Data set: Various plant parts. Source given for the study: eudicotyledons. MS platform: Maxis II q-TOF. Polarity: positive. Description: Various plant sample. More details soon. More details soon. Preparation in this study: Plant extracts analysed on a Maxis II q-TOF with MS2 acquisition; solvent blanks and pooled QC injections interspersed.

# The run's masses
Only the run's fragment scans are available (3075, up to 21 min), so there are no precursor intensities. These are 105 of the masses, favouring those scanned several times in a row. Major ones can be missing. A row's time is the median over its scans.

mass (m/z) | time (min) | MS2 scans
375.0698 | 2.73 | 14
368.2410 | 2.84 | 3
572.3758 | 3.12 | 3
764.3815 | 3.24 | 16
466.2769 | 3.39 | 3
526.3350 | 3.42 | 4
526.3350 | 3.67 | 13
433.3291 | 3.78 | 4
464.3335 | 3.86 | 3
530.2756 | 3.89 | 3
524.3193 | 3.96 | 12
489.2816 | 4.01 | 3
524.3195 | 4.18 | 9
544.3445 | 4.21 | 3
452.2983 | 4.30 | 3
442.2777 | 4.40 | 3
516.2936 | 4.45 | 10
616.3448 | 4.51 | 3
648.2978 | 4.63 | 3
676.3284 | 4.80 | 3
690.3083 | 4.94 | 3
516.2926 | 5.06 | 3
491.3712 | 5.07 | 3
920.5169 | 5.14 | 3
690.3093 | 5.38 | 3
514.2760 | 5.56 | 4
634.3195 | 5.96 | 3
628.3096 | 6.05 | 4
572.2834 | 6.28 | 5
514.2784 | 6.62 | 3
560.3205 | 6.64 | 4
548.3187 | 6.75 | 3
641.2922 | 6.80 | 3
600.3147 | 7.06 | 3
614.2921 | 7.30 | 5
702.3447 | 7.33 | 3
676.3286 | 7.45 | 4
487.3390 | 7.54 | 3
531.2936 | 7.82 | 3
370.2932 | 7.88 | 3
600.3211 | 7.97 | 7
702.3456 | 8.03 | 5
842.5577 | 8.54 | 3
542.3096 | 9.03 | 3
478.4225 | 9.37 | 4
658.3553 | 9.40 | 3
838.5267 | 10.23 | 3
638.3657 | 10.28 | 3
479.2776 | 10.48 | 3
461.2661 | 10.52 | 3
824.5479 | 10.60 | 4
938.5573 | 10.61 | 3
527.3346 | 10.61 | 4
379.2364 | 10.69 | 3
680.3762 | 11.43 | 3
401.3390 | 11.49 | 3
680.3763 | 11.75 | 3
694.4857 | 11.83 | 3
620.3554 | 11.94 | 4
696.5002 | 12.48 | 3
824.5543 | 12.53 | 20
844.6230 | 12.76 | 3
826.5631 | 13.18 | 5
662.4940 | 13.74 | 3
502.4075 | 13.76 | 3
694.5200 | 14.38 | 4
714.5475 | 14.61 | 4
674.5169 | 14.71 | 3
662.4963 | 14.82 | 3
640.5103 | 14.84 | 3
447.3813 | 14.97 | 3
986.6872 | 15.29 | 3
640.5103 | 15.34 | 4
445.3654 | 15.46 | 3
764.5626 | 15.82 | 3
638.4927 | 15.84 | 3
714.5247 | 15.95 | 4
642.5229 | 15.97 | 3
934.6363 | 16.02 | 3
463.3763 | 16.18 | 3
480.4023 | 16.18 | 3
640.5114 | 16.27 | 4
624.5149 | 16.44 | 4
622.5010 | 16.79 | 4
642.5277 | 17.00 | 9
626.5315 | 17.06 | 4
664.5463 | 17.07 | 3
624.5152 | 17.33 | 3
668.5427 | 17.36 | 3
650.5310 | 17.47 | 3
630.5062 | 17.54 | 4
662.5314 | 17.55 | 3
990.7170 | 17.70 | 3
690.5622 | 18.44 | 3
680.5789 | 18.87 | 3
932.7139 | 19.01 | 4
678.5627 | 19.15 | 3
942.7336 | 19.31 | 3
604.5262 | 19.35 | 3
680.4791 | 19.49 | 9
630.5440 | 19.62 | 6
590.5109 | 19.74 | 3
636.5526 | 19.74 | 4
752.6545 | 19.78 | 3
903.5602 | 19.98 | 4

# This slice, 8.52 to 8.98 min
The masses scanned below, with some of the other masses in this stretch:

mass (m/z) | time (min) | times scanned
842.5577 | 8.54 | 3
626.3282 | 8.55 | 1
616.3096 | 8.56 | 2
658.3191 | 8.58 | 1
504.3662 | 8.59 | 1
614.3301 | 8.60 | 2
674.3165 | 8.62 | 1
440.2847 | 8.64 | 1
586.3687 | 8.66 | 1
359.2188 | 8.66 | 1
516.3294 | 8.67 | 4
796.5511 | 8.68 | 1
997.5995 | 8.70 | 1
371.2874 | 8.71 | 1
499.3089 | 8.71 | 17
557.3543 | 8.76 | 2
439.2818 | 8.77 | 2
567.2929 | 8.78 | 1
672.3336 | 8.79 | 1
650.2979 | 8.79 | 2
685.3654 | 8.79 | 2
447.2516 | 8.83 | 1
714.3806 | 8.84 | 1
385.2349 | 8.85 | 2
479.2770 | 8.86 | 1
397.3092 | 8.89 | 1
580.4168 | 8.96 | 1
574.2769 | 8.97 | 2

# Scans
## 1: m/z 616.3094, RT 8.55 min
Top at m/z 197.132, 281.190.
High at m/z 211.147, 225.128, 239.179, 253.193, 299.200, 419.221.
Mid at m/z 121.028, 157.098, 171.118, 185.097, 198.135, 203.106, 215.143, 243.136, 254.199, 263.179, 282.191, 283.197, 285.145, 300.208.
C33H46NO10+; most likely C33H42O10 as [M+NH4]+. No structure assigned. (p = 0.96).
Assigned peaks:
m/z 121.028 C7H5O2+
m/z 197.132 C15H17+
m/z 203.106 C13H15O2+
m/z 211.147 C16H19+
m/z 215.143 C15H19O+
m/z 225.128 C16H17O+
m/z 239.179 C18H23+
m/z 253.193 C19H25+
m/z 263.179 C20H23+
m/z 281.190 C20H25O+
m/z 299.200 C20H27O2+
m/z 419.221 C27H31O4+

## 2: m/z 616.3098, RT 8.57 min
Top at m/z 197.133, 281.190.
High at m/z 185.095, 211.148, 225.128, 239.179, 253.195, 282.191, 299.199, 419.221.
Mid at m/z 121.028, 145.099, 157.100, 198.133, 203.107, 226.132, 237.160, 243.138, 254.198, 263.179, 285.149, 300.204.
C33H46NO10+; most likely C33H42O10 as [M+NH4]+. No structure assigned. (p = 0.96).
Assigned peaks:
m/z 121.028 C7H5O2+
m/z 157.100 C12H13+
m/z 185.095 C13H13O+
m/z 197.133 C15H17+
m/z 203.107 C13H15O2+
m/z 211.148 C16H19+
m/z 225.128 C16H17O+
m/z 239.179 C18H23+
m/z 243.138 C16H19O2+
m/z 253.195 C19H25+
m/z 263.179 C20H23+
m/z 281.190 C20H25O+
m/z 285.149 C18H21O3+
m/z 299.199 C20H27O2+
m/z 419.221 C27H31O4+

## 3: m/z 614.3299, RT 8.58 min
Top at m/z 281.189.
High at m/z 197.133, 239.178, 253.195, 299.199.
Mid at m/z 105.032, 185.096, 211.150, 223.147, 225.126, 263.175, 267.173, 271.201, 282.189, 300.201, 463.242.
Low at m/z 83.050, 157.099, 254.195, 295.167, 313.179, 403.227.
C34H48NO9+; most likely C34H44O9 as [M+NH4]+. No structure assigned. (p = 0.98).
Assigned peaks:
m/z 105.032 C7H5O+
m/z 185.096 C13H13O+
m/z 197.133 C15H17+
m/z 223.147 C17H19+
m/z 225.126 C16H17O+
m/z 239.178 C18H23+
m/z 253.195 C19H25+
m/z 267.173 C19H23O+
m/z 281.189 C20H25O+
m/z 299.199 C20H27O2+

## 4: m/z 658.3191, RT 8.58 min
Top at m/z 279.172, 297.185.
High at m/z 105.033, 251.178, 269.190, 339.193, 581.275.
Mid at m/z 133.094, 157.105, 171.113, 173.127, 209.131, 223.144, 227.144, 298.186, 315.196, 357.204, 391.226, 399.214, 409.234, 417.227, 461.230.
C35H48NO11+; most likely C35H44O11 as [M+NH4]+. No structure assigned. (p = 0.96).
Assigned peaks:
m/z 105.033 C7H5O+
m/z 209.131 C16H17+
m/z 251.178 C19H23+
m/z 269.190 C19H25O+
m/z 279.172 C20H23O+
m/z 297.185 C20H25O2+
m/z 339.193 C22H27O3+
m/z 357.204 C22H29O4+
m/z 391.226 C26H31O3+
m/z 399.214 C24H31O5+
m/z 409.234 C26H33O4+
m/z 417.227 C24H33O6+
m/z 461.230 C29H33O5+
m/z 581.275 C33H41O9+ (C2H7NO2 lost)

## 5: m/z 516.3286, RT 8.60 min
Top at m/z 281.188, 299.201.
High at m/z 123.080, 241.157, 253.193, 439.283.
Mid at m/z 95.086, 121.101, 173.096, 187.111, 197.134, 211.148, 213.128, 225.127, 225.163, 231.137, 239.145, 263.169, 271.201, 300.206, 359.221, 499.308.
Tentatively Euphohelioscopin A, CCCC=CC=CC(=O)OC1CC2C(C=C(C)C(=O)C3(OC(C)=O)CC(C)C(O)C3C=C1C)C2(C)C or a related isomer (C30H42O6, [M+NH4]+). (p = 0.50).
Structure candidates for C30H42O6 [M+NH4]+, most likely first:
0.16 Euphohelioscopin A, CCCC=CC=CC(=O)OC1CC2C(C=C(C)C(=O)C3(OC(C)=O)CC(C)C(O)C3C=C1C)C2(C)C
0.84 other
Assigned peaks:
m/z 95.086 C7H11+
m/z 123.080 C8H11O+
m/z 173.096 C12H13O+
m/z 187.111 C13H15O+
m/z 211.148 C16H19+
m/z 225.127 C16H17O+
m/z 225.163 C17H21+
m/z 231.137 C15H19O2+
m/z 241.157 C17H21O+
m/z 253.193 C19H25+
m/z 281.188 C20H25O+
m/z 299.201 C20H27O2+
m/z 359.221 C22H31O4+
m/z 439.283 C28H39O4+ (C2H7NO2 lost)

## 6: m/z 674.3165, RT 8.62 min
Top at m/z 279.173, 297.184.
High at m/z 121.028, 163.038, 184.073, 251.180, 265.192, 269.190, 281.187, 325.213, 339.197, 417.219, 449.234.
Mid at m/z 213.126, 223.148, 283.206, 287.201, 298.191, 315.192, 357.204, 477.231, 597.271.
Formula: undetermined. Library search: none.

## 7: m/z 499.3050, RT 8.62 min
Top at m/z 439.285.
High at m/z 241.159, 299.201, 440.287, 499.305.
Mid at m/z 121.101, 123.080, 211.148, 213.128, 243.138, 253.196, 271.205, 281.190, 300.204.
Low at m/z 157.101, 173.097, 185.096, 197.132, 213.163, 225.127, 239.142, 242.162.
Precursor loses C2H4O2 to 439.285. Formula: undetermined. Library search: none.

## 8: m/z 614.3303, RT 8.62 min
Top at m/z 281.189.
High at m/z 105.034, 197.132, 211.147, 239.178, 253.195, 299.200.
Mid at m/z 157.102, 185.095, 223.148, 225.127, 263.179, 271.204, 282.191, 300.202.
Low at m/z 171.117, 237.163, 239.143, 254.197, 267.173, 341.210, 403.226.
C34H48NO9+; most likely C34H44O9 as [M+NH4]+. No structure assigned. (p = 0.98).
Assigned peaks:
m/z 105.034 C7H5O+
m/z 185.095 C13H13O+
m/z 197.132 C15H17+
m/z 211.147 C16H19+
m/z 223.148 C17H19+
m/z 225.127 C16H17O+
m/z 239.178 C18H23+
m/z 253.195 C19H25+
m/z 263.179 C20H23+
m/z 271.204 C19H27O+
m/z 281.189 C20H25O+
m/z 299.200 C20H27O2+

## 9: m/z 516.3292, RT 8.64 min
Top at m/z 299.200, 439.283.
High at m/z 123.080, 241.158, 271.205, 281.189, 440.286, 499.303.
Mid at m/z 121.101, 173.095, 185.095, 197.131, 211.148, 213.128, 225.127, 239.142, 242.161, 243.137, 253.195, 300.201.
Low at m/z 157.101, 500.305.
Tentatively Euphohelioscopin A, CCCC=CC=CC(=O)OC1CC2C(C=C(C)C(=O)C3(OC(C)=O)CC(C)C(O)C3C=C1C)C2(C)C or a related isomer (C30H42O6, [M+NH4]+). (p = 0.51).
Structure candidates for C30H42O6 [M+NH4]+, most likely first:
0.16 Euphohelioscopin A, CCCC=CC=CC(=O)OC1CC2C(C=C(C)C(=O)C3(OC(C)=O)CC(C)C(O)C3C=C1C)C2(C)C
0.84 other
Assigned peaks:
m/z 123.080 C8H11O+
m/z 173.095 C12H13O+
m/z 185.095 C13H13O+
m/z 197.131 C15H17+
m/z 211.148 C16H19+
m/z 213.128 C15H17O+
m/z 225.127 C16H17O+
m/z 239.142 C17H19O+
m/z 241.158 C17H21O+
m/z 243.137 C16H19O2+
m/z 253.195 C19H25+
m/z 271.205 C19H27O+
m/z 281.189 C20H25O+
m/z 299.200 C20H27O2+
m/z 439.283 C28H39O4+ (C2H7NO2 lost)
m/z 499.303 C30H43O6+ (NH3 lost)

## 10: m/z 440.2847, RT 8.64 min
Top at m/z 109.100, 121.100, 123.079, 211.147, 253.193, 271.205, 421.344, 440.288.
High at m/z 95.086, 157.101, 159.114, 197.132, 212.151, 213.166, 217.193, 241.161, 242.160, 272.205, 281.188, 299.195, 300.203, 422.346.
By mass alone: 157.101 C12H13+, 109.100 C8H13+. Formula: undetermined. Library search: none.

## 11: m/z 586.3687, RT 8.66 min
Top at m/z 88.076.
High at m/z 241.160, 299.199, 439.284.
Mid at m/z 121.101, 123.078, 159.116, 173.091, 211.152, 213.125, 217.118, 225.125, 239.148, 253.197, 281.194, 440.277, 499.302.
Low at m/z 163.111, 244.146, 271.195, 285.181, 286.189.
By mass alone: 88.076 C4H10NO+. Formula: undetermined. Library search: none.

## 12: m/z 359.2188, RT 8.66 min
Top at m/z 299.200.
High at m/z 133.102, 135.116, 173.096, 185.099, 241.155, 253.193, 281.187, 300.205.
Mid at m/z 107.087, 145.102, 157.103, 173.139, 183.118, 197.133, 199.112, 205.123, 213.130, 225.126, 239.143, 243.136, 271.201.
Ion formula probably C22H31O4+. May be an in-source fragment.

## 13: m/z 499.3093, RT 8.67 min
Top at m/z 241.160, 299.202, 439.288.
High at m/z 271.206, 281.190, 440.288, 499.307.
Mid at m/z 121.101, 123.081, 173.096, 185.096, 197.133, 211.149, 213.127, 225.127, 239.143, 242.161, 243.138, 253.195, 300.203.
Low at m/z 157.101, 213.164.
By mass alone: 123.081 C8H11O+. Formula: undetermined. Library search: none.

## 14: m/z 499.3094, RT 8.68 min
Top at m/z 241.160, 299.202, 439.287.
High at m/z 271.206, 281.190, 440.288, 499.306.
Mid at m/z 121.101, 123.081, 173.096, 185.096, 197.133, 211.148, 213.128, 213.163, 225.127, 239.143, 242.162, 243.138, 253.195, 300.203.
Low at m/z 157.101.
By mass alone: 123.081 C8H11O+. Formula: undetermined. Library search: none.

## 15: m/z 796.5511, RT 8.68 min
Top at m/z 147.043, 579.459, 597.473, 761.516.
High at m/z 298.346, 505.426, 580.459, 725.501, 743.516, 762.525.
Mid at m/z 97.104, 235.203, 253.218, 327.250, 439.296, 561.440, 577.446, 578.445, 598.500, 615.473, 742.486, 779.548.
Precursor loses H2O + NH3 to 761.516. Formula: undetermined. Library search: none.

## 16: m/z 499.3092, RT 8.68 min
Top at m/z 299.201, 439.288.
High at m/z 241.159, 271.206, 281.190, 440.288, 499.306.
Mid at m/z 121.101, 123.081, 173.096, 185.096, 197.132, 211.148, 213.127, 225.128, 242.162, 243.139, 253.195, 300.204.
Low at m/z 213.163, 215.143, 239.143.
By mass alone: 123.081 C8H11O+. Formula: undetermined. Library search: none.

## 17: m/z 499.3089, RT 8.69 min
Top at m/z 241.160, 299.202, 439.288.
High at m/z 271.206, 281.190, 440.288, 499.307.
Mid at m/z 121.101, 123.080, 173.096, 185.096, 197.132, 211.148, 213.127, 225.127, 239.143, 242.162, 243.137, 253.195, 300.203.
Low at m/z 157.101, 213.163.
By mass alone: 123.080 C8H11O+. Formula: undetermined. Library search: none.

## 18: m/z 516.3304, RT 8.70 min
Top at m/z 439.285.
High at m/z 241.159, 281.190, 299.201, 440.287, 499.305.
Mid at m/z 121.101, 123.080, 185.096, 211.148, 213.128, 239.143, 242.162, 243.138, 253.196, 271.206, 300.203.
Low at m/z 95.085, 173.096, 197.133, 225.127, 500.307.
Tentatively Euphohelioscopin A, CCCC=CC=CC(=O)OC1CC2C(C=C(C)C(=O)C3(OC(C)=O)CC(C)C(O)C3C=C1C)C2(C)C or a related isomer (C30H42O6, [M+NH4]+). (p = 0.51).
Structure candidates for C30H42O6 [M+NH4]+, most likely first:
0.16 Euphohelioscopin A, CCCC=CC=CC(=O)OC1CC2C(C=C(C)C(=O)C3(OC(C)=O)CC(C)C(O)C3C=C1C)C2(C)C
0.84 other
Assigned peaks:
m/z 123.080 C8H11O+
m/z 185.096 C13H13O+
m/z 211.148 C16H19+
m/z 239.143 C17H19O+
m/z 241.159 C17H21O+
m/z 243.138 C16H19O2+
m/z 253.196 C19H25+
m/z 271.206 C19H27O+
m/z 281.190 C20H25O+
m/z 299.201 C20H27O2+
m/z 439.285 C28H39O4+ (C2H7NO2 lost)
m/z 499.305 C30H43O6+ (NH3 lost)

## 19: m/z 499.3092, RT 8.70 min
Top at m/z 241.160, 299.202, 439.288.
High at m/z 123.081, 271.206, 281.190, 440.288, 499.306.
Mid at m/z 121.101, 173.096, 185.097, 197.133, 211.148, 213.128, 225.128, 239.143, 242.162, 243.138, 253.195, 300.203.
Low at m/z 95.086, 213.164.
By mass alone: 123.081 C8H11O+. Formula: undetermined. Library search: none.

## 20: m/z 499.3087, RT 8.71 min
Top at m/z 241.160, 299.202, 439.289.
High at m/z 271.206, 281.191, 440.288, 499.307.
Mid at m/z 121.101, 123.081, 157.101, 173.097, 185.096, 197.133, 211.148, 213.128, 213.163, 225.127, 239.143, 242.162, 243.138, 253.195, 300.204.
Precursor loses C2H4O2 to 439.289. By mass alone: 123.081 C8H11O+. Formula: undetermined. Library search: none.

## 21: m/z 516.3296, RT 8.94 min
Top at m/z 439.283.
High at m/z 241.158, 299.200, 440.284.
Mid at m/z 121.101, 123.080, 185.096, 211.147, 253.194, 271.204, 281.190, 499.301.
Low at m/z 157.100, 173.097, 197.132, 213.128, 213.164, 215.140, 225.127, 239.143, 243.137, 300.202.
Tentatively Euphohelioscopin A, CCCC=CC=CC(=O)OC1CC2C(C=C(C)C(=O)C3(OC(C)=O)CC(C)C(O)C3C=C1C)C2(C)C or a related isomer (C30H42O6, [M+NH4]+). (p = 0.51).
Structure candidates for C30H42O6 [M+NH4]+, most likely first:
0.16 Euphohelioscopin A, CCCC=CC=CC(=O)OC1CC2C(C=C(C)C(=O)C3(OC(C)=O)CC(C)C(O)C3C=C1C)C2(C)C
0.84 other
Assigned peaks:
m/z 123.080 C8H11O+
m/z 185.096 C13H13O+
m/z 211.147 C16H19+
m/z 241.158 C17H21O+
m/z 253.194 C19H25+
m/z 271.204 C19H27O+
m/z 281.190 C20H25O+
m/z 299.200 C20H27O2+
m/z 439.283 C28H39O4+ (C2H7NO2 lost)
m/z 499.301 C30H43O6+ (NH3 lost)

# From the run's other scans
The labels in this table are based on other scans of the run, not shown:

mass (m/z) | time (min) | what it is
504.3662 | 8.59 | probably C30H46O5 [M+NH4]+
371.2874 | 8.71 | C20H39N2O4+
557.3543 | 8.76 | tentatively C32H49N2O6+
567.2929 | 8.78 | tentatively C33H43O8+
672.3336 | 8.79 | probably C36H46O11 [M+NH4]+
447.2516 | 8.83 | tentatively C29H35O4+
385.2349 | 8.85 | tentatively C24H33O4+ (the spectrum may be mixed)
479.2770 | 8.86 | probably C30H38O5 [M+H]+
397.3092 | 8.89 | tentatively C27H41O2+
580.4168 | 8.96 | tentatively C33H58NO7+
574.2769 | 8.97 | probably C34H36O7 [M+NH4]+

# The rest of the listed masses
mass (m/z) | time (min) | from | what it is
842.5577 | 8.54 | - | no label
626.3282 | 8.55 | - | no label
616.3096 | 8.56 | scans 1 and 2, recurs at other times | probably C33H42O10 [M+NH4]+ (perhaps background, or a peak's tail)
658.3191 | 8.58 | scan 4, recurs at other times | probably C35H44O11 [M+NH4]+ (perhaps background, or a peak's tail)
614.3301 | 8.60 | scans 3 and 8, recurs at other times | probably C34H44O9 [M+NH4]+ (perhaps background, or a peak's tail)
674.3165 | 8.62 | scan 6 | no label
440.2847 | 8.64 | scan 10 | no label
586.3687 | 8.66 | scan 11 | no label
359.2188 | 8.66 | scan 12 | tentatively C22H31O4+
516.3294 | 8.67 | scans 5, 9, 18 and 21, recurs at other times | tentatively Euphohelioscopin A or an isomer, C30H42O6 [M+NH4]+ (perhaps background, or a peak's tail)
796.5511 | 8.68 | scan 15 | no label
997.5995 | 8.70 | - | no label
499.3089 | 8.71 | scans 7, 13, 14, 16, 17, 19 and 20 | no label
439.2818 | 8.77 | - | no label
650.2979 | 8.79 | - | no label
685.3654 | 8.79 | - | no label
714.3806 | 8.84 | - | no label